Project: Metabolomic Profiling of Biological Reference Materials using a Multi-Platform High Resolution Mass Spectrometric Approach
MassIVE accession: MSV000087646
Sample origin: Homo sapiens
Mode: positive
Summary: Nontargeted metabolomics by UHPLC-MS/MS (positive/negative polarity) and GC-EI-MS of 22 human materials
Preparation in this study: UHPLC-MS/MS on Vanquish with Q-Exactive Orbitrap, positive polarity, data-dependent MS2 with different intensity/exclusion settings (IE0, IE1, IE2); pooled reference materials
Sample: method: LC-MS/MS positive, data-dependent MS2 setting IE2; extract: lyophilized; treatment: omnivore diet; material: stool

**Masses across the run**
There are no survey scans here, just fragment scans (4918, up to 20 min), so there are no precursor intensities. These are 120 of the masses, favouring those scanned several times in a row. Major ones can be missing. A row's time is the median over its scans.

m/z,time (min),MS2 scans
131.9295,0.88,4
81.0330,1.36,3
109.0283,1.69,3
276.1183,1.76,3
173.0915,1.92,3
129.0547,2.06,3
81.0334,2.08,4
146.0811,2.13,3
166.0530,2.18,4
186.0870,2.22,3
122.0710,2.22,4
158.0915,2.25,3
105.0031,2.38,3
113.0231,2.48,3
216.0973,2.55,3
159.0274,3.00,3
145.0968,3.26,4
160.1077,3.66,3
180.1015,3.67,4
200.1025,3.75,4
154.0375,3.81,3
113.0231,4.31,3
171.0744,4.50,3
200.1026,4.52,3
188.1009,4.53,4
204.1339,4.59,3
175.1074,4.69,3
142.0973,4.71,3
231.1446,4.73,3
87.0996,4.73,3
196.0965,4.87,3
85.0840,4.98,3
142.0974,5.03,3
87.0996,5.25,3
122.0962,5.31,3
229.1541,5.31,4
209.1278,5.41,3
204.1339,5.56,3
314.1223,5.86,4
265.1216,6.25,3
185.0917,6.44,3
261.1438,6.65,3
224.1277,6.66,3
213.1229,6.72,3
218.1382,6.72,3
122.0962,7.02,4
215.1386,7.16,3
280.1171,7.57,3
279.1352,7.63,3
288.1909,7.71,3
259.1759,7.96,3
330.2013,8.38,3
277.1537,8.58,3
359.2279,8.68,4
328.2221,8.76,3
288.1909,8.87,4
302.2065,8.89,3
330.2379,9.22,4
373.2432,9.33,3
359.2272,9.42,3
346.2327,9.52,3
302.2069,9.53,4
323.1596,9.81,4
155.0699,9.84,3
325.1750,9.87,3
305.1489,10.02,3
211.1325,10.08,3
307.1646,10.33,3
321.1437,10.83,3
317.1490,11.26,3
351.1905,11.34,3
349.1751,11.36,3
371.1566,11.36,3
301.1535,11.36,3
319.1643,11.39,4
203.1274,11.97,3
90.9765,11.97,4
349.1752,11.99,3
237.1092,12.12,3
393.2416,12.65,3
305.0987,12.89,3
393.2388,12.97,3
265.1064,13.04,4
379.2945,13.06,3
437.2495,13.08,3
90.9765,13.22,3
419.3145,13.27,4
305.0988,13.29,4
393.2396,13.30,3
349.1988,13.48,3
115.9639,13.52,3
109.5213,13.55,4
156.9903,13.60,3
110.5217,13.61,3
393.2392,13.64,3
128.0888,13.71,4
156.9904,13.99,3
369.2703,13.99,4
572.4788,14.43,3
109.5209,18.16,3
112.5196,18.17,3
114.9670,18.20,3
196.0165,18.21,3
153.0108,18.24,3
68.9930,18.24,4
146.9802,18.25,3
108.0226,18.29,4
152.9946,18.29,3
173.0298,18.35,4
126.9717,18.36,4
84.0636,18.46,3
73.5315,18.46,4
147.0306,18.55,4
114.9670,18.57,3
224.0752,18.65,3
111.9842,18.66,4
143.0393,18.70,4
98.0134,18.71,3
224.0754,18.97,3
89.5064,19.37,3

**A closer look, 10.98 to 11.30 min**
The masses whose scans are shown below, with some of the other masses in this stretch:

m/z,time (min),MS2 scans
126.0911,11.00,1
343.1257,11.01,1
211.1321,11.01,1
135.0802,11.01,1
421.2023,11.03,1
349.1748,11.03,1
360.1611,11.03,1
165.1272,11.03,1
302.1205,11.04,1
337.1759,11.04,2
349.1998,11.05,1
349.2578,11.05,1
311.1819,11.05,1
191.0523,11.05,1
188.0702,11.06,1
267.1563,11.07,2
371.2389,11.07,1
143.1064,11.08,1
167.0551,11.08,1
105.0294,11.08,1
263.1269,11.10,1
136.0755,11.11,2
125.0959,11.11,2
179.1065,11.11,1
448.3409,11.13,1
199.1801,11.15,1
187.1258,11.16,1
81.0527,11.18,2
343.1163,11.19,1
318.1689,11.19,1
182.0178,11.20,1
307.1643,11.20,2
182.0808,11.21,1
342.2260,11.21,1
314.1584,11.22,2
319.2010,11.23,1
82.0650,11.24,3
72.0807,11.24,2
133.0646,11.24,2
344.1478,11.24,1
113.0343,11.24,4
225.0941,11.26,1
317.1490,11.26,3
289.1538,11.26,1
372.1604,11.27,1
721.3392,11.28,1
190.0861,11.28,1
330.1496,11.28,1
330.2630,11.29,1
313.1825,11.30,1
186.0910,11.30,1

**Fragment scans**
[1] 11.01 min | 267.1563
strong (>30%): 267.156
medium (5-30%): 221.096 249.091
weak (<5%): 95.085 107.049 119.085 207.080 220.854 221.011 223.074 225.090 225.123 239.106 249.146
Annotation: Ion formula probably C13H24NaO4+. This spectrum alone may not be enough to confirm it.

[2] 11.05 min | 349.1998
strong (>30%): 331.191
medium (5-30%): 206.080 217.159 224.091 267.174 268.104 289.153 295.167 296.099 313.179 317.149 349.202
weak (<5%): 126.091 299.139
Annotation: Ion C20H29O5+, likely [M+H]+ of C20H28O5; structure open.

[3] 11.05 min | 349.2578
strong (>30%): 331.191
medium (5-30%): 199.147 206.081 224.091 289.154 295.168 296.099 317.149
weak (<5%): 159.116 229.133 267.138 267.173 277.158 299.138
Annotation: Ion formula probably C18H37O6+. This spectrum alone may not be enough to confirm it. Some main peaks are unassigned, so the spectrum may be mixed.

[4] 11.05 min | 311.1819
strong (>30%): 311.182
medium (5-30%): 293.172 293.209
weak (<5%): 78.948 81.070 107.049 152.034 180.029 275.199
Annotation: Neutral losses: H2O to 293.172. By mass alone: 107.049 C7H7O+, 81.070 C6H9+. No confident formula. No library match.

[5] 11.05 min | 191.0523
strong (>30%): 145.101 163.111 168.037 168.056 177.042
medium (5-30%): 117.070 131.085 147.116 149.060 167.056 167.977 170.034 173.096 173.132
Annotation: By mass alone: 167.056 C6H7N4O2+, 131.085 C10H11+, 117.070 C9H9+. No confident formula. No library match.

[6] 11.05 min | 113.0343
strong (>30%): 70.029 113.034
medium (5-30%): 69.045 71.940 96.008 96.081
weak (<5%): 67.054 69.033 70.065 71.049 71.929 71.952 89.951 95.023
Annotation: [M+H]+ of C4H4N2O2; best candidate, uncertain: Uracil, O=c1cc[nH]c(=O)[nH]1. Confidence 0.63.
Candidates for C4H4N2O2 [M+H]+, with the chance of each:
- Uracil, O=c1cc[nH]c(=O)[nH]1 0.63
- other 0.37
Peaks:
- 113.034 C4H5N2O2+ precursor
- 96.008 C4H2NO2+
- 95.023 C4H3N2O+
- 70.029 C3H4NO+
- 69.045 C3H5N2+

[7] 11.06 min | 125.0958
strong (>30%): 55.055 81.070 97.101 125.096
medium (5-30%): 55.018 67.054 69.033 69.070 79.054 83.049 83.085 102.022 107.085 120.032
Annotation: Ion formula C8H13O+; adduct and structure open. Confidence 1.00.
Peaks:
- 125.096 C8H13O+ precursor
- 107.085 C8H11+
- 97.101 C7H13+
- 83.085 C6H11+
- 83.049 C5H7O+
- 81.070 C6H9+
- 79.054 C6H7+
- 69.070 C5H9+
- 69.033 C4H5O+
- 67.054 C5H7+
- 55.055 C4H7+
- 55.018 C3H3O+

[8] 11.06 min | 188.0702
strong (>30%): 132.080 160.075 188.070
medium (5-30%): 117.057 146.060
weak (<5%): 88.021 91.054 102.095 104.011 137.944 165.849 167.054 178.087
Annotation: Ion formula C11H10NO2+; adduct and structure open. Confidence 1.00.
Peaks:
- 188.070 C11H10NO2+ precursor
- 160.075 C10H10NO+
- 146.060 C9H8NO+
- 132.080 C9H10N+

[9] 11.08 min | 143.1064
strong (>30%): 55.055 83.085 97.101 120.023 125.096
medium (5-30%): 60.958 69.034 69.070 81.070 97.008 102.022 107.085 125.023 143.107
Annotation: Ion C8H15O2+, likely [M+H]+ of C8H14O2; structure open. Confidence 0.73.
Candidates for C8H14O2 [M+H]+, with the chance of each:
- CCCC1CCCC(=O)O1 0.07
- gamma-Octanolactone, CCCCC1CCC(=O)O1 0.04
- other 0.89
Peaks:
- 143.107 C8H15O2+ precursor
- 125.096 C8H13O+
- 107.085 C8H11+
- 97.101 C7H13+
- 83.085 C6H11+
- 81.070 C6H9+
- 69.070 C5H9+
- 69.034 C4H5O+
- 55.055 C4H7+

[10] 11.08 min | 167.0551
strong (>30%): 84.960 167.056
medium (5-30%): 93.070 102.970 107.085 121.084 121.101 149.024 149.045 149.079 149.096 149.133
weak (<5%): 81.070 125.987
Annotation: Neutral losses: H2O to 149.045. By mass alone: 149.045 C5H9O5+. No confident formula. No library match.

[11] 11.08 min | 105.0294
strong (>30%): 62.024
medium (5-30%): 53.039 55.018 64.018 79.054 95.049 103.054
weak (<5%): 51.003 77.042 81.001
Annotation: Neutral losses: HNCO to 62.024. By mass alone: 55.018 C3H3O+. No confident formula. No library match.

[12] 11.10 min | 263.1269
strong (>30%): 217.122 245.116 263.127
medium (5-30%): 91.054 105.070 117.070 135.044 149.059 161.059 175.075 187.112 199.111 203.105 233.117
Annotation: Ion C15H19O4+, likely [M+H]+ of C15H18O4; structure open. Confidence 0.70.
Peaks:
- 263.127 C15H19O4+ precursor
- 245.116 C15H17O3+
- 233.117 C14H17O3+
- 217.122 C14H17O2+
- 199.111 C14H15O+
- 187.112 C13H15O+
- 175.075 C11H11O2+
- 161.059 C10H9O2+
- 149.059 C9H9O2+
- 135.044 C8H7O2+
- 117.070 C9H9+
- 105.070 C8H9+
- 91.054 C7H7+

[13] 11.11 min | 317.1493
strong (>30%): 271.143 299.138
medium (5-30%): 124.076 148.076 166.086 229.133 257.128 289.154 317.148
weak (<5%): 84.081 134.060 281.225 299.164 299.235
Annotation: Ion C17H21N2O4+, likely [M+H]+ of C17H20N2O4; structure open. Confidence 0.90.
Peaks:
- 317.148 C17H21N2O4+ precursor
- 299.138 C17H19N2O3+
- 289.154 C16H21N2O3+
- 271.143 C16H19N2O2+
- 257.128 C15H17N2O2+
- 229.133 C14H17N2O+
- 166.086 C9H12NO2+
- 148.076 C9H10NO+
- 124.076 C7H10NO+

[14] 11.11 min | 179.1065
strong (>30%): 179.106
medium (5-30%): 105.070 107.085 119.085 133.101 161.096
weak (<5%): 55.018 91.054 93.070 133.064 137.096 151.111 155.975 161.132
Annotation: Ion C11H15O2+, likely [M+H]+ of C11H14O2; structure open. Confidence 0.76.
Candidates, with the chance of each:
- Loliolide, CC1(C)CC(O)CC2(C)OC(=O)C=C12 as [M+H-H2O]+ 0.19
- 4a,7-dimethyl-6,8a-dihydro-5H-chromen-2-one, CC1=CC2OC(=O)C=CC2(C)CC1 as [M+H]+ 0.04
- other 0.77
Peaks:
- 179.106 C11H15O2+ precursor
- 161.096 C11H13O+
- 151.111 C10H15O+
- 137.096 C9H13O+
- 133.101 C10H13+
- 133.064 C9H9O+
- 119.085 C9H11+
- 107.085 C8H11+
- 105.070 C8H9+
- 93.070 C7H9+
- 91.054 C7H7+
- 55.018 C3H3O+

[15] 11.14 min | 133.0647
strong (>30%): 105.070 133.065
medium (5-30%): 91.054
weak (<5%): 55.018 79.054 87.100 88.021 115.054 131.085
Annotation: Ion formula C9H9O+; adduct and structure open. Confidence 1.00.
Peaks:
- 133.065 C9H9O+ precursor
- 105.070 C8H9+
- 91.054 C7H7+
- 79.054 C6H7+

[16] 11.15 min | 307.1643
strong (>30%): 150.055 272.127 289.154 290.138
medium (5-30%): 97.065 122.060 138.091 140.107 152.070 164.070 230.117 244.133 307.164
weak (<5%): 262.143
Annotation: Ion formula C16H23N2O4+; adduct and structure open. Confidence 0.98.
Peaks:
- 307.164 C16H23N2O4+ precursor
- 290.138 C16H20NO4+
- 289.154 C16H21N2O3+
- 272.127 C16H18NO3+
- 244.133 C15H18NO2+
- 230.117 C14H16NO2+
- 164.070 C9H10NO2+
- 152.070 C8H10NO2+
- 150.055 C8H8NO2+
- 140.107 C8H14NO+
- 138.091 C8H12NO+
- 122.060 C7H8NO+
- 97.065 C6H9O+

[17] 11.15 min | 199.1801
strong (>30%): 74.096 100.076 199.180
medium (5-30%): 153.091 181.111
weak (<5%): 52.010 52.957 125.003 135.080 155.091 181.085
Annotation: Ion C11H23N2O+, likely [M+H]+ of C11H22N2O; structure open. Confidence 0.95.
Candidates for C11H22N2O [M+H]+, with the chance of each:
- 3-cyclohexyl-1,1-diethylurea, CCN(CC)C(=O)NC1CCCCC1 0.40
- 3-(cyclopentylmethyl)-1,1-diethylurea, CCN(CC)C(=O)NCC1CCCC1 0.06
- other 0.54
Peaks:
- 199.180 C11H23N2O+ precursor
- 100.076 C5H10NO+
- 74.096 C4H12N+

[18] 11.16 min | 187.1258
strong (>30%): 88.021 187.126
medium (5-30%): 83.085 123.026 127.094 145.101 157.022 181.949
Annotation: Ion C9H19N2S+, likely [M+H]+ of C9H18N2S; structure open. Confidence 0.74.
Candidates for C9H18N2S [M+H]+, with the chance of each:
- N,4-diethyl-4-methyl-1,3-thiazinan-2-imine, CCN=C1NC(C)(CC)CCS1 0.06
- CSCC(N)=NC1CCCCC1 (in silico) 0.05
- 3-cyclohexyl-1,1-dimethylthiourea, CN(C)C(=S)NC1CCCCC1 0.04
- other 0.85
Peaks:
- 187.126 C9H19N2S+ precursor
- 88.021 C3H6NS+
- 83.085 C6H11+

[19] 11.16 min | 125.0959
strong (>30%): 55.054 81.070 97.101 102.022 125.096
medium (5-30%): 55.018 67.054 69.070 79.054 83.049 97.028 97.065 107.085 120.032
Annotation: Appears at about the same time as scan 9, and together they fit one molecule, C8H14O2, as [M+H]+ there and [M+H-H2O]+ here. The ion is then C8H13O+.
Peaks:
- 125.096 C8H13O+ precursor
- 107.085 C8H11+
- 97.101 C7H13+
- 97.065 C6H9O+
- 83.049 C5H7O+
- 81.070 C6H9+
- 79.054 C6H7+
- 69.070 C5H9+
- 67.054 C5H7+
- 55.054 C4H7+
- 55.018 C3H3O+

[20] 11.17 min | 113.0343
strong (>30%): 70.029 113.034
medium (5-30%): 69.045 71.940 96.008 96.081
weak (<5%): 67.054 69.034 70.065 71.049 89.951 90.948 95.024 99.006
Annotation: [M+H]+ of C4H4N2O2; best candidate, uncertain: Uracil, O=c1cc[nH]c(=O)[nH]1. Confidence 0.63.
Candidates for C4H4N2O2 [M+H]+, with the chance of each:
- Uracil, O=c1cc[nH]c(=O)[nH]1 0.63
- other 0.37
Peaks:
- 113.034 C4H5N2O2+ precursor
- 96.008 C4H2NO2+
- 95.024 C4H3N2O+
- 70.029 C3H4NO+
- 69.045 C3H5N2+

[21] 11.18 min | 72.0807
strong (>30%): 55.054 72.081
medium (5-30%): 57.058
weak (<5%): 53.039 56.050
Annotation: Ion C4H10N+, likely [M+H]+ of C4H9N; structure open. Confidence 0.92.
Candidates, with the chance of each:
- Pyrrolidine, C1CCNC1 as [M+H]+ 0.38
- 1-amino-2-methylpropan-2-ol, CC(C)(O)CN as [M+H-H2O]+ 0.05
- other 0.57
Peaks:
- 72.081 C4H10N+ precursor
- 55.054 C4H7+

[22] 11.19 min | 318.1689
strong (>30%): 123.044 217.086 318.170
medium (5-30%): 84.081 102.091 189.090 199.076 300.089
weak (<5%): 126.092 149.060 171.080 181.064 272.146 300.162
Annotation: Ion formula probably C18H24NO4+. Confidence 0.65.
Peaks:
- 318.170 C18H24NO4+ precursor
- 217.086 C13H13O3+
- 199.076 C13H11O2+
- 189.090 C12H13O2+
- 171.080 C12H11O+
- 149.060 C9H9O2+
- 126.092 C7H12NO+
- 123.044 C7H7O2+
- 102.091 C5H12NO+
- 84.081 C5H10N+

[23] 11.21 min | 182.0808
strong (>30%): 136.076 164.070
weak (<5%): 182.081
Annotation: Ion C9H12NO3+, likely [M+H]+ of C9H11NO3; structure open. Confidence 0.94.
Peaks:
- 182.081 C9H12NO3+ precursor
- 164.070 C9H10NO2+
- 136.076 C8H10NO+

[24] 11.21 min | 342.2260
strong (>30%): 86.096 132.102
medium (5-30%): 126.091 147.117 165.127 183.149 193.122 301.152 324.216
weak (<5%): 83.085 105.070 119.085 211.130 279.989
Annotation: Ion C18H32NO5+, likely [M+H]+ of C18H31NO5; structure open. Confidence 0.96.
Peaks:
- 324.216 C18H30NO4+
- 193.122 C12H17O2+
- 165.127 C11H17O+
- 147.117 C11H15+
- 132.102 C6H14NO2+
- 126.091 C7H12NO+
- 119.085 C9H11+
- 86.096 C5H12N+
- 83.085 C6H11+

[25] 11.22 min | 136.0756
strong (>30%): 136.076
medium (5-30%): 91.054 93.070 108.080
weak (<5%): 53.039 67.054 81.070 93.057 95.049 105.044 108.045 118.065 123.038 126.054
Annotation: Ion formula C8H10NO+; adduct and structure open. Confidence 1.00.
Peaks:
- 136.076 C8H10NO+ precursor
- 118.065 C8H8N+
- 108.080 C7H10N+
- 108.045 C6H6NO+
- 95.049 C6H7O+
- 93.070 C7H9+
- 91.054 C7H7+
- 81.070 C6H9+
- 67.054 C5H7+
- 53.039 C4H5+

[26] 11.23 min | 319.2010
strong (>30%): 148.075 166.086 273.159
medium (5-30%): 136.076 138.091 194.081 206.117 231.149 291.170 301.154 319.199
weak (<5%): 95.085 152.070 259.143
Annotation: Ion C18H27N2O3+, likely [M+H]+ of C18H26N2O3; structure open. Confidence 0.83. Class: Carboxylic acids and derivatives. A better scan would help confirm this.
Peaks:
- 319.199 C18H27N2O3+ precursor
- 291.170 C16H23N2O3+
- 273.159 C16H21N2O2+
- 231.149 C14H19N2O+
- 206.117 C12H16NO2+
- 194.081 C10H12NO3+
- 166.086 C9H12NO2+
- 148.075 C9H10NO+
- 138.091 C8H12NO+
- 136.076 C8H10NO+

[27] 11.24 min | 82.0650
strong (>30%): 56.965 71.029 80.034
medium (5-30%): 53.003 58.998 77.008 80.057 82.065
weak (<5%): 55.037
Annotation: Ion formula C5H8N+; adduct and structure open. This ion alone may not settle the call. Some main peaks are unassigned, so the spectrum may be mixed.

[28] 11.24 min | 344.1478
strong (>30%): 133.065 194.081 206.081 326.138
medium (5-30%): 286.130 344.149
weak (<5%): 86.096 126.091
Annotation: Ion C19H22NO5+, likely [M+H]+ of C19H21NO5; structure open. Confidence 0.92.
Peaks:
- 344.149 C19H22NO5+ precursor
- 326.138 C19H20NO4+
- 206.081 C11H12NO3+
- 194.081 C10H12NO3+
- 133.065 C9H9O+

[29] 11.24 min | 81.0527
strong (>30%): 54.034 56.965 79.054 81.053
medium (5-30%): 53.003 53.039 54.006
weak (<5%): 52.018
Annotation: No confident formula. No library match.

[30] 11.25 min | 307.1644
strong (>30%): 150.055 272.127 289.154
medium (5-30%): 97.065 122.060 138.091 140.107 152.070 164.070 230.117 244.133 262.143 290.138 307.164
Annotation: Ion formula C16H23N2O4+; adduct and structure open. Confidence 0.98.
Peaks:
- 307.164 C16H23N2O4+ precursor
- 290.138 C16H20NO4+
- 289.154 C16H21N2O3+
- 272.127 C16H18NO3+
- 262.143 C15H20NO3+
- 244.133 C15H18NO2+
- 230.117 C14H16NO2+
- 164.070 C9H10NO2+
- 152.070 C8H10NO2+
- 150.055 C8H8NO2+
- 140.107 C8H14NO+
- 138.091 C8H12NO+
- 122.060 C7H8NO+
- 97.065 C6H9O+

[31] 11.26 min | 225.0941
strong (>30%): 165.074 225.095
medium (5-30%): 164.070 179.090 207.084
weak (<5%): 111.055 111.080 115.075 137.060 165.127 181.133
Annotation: Ion formula C11H14NO4+; adduct and structure open. What was isolated is the M+1 isotope of that ion.

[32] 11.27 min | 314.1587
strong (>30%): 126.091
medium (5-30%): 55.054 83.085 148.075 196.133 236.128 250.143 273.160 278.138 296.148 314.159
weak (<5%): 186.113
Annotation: Ion formula C15H24NO6+; adduct and structure open. Confidence 0.97.
Peaks:
- 314.159 C15H24NO6+ precursor
- 296.148 C15H22NO5+
- 278.138 C15H20NO4+
- 250.143 C14H20NO3+
- 236.128 C13H18NO3+
- 196.133 C11H18NO2+
- 148.075 C9H10NO+
- 126.091 C7H12NO+
- 83.085 C6H11+
- 55.054 C4H7+

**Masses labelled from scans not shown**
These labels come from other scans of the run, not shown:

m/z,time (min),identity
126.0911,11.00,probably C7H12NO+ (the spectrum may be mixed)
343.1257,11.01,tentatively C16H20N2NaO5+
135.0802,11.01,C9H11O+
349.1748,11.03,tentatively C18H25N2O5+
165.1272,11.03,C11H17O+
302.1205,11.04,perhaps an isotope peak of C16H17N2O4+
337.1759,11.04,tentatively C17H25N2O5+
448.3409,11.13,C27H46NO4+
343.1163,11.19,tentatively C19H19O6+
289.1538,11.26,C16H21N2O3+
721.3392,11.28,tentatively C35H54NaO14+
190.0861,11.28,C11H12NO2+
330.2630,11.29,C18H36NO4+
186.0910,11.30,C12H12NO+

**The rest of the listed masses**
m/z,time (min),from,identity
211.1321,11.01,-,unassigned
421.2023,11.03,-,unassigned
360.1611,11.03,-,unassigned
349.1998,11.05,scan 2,probably C20H28O5 [M+H]+
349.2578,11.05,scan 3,tentatively C18H37O6+ (the spectrum may be mixed)
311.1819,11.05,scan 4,unassigned
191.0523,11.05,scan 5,unassigned
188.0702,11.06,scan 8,C11H10NO2+
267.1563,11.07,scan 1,tentatively C13H24NaO4+
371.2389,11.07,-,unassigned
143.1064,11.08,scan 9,probably C8H14O2 [M+H]+
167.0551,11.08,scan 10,unassigned
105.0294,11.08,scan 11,unassigned
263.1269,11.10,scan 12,probably C15H18O4 [M+H]+
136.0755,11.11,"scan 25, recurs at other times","C8H10NO+ (perhaps background, or a peak's tail)"
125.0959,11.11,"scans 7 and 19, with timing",probably [M+H-H2O]+ of the molecule that gives 143.1064 (C8H14O2)
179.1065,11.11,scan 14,probably C11H14O2 [M+H]+
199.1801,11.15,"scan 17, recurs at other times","probably C11H22N2O [M+H]+ (perhaps background, or a peak's tail)"
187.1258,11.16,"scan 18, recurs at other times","probably C9H18N2S [M+H]+ (perhaps background, or a peak's tail)"
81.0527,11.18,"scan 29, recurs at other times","unassigned (perhaps background, or a peak's tail)"
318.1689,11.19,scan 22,tentatively C18H24NO4+
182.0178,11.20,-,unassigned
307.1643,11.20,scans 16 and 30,C16H23N2O4+
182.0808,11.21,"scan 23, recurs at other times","probably C9H11NO3 [M+H]+ (perhaps background, or a peak's tail)"
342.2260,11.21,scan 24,probably C18H31NO5 [M+H]+
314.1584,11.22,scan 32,C15H24NO6+
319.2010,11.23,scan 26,probably C18H26N2O3 [M+H]+
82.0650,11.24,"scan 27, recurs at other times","probably C5H8N+ (the spectrum may be mixed) (perhaps background, or a peak's tail)"
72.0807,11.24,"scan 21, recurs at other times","probably C4H9N [M+H]+ (perhaps background, or a peak's tail)"
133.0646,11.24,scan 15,C9H9O+
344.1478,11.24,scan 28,probably C19H21NO5 [M+H]+
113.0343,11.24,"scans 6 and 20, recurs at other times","tentatively Uracil, C4H4N2O2 [M+H]+ (perhaps background, or a peak's tail)"
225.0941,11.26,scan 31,perhaps an isotope peak of C11H14NO4+
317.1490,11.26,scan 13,probably C17H20N2O4 [M+H]+
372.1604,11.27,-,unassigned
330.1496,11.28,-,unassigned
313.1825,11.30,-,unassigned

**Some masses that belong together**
- At 11.08 min, 2 masses probably come from one molecule, C8H14O2: 143.1064 [M+H]+ and 125.0959 [M+H-H2O]+.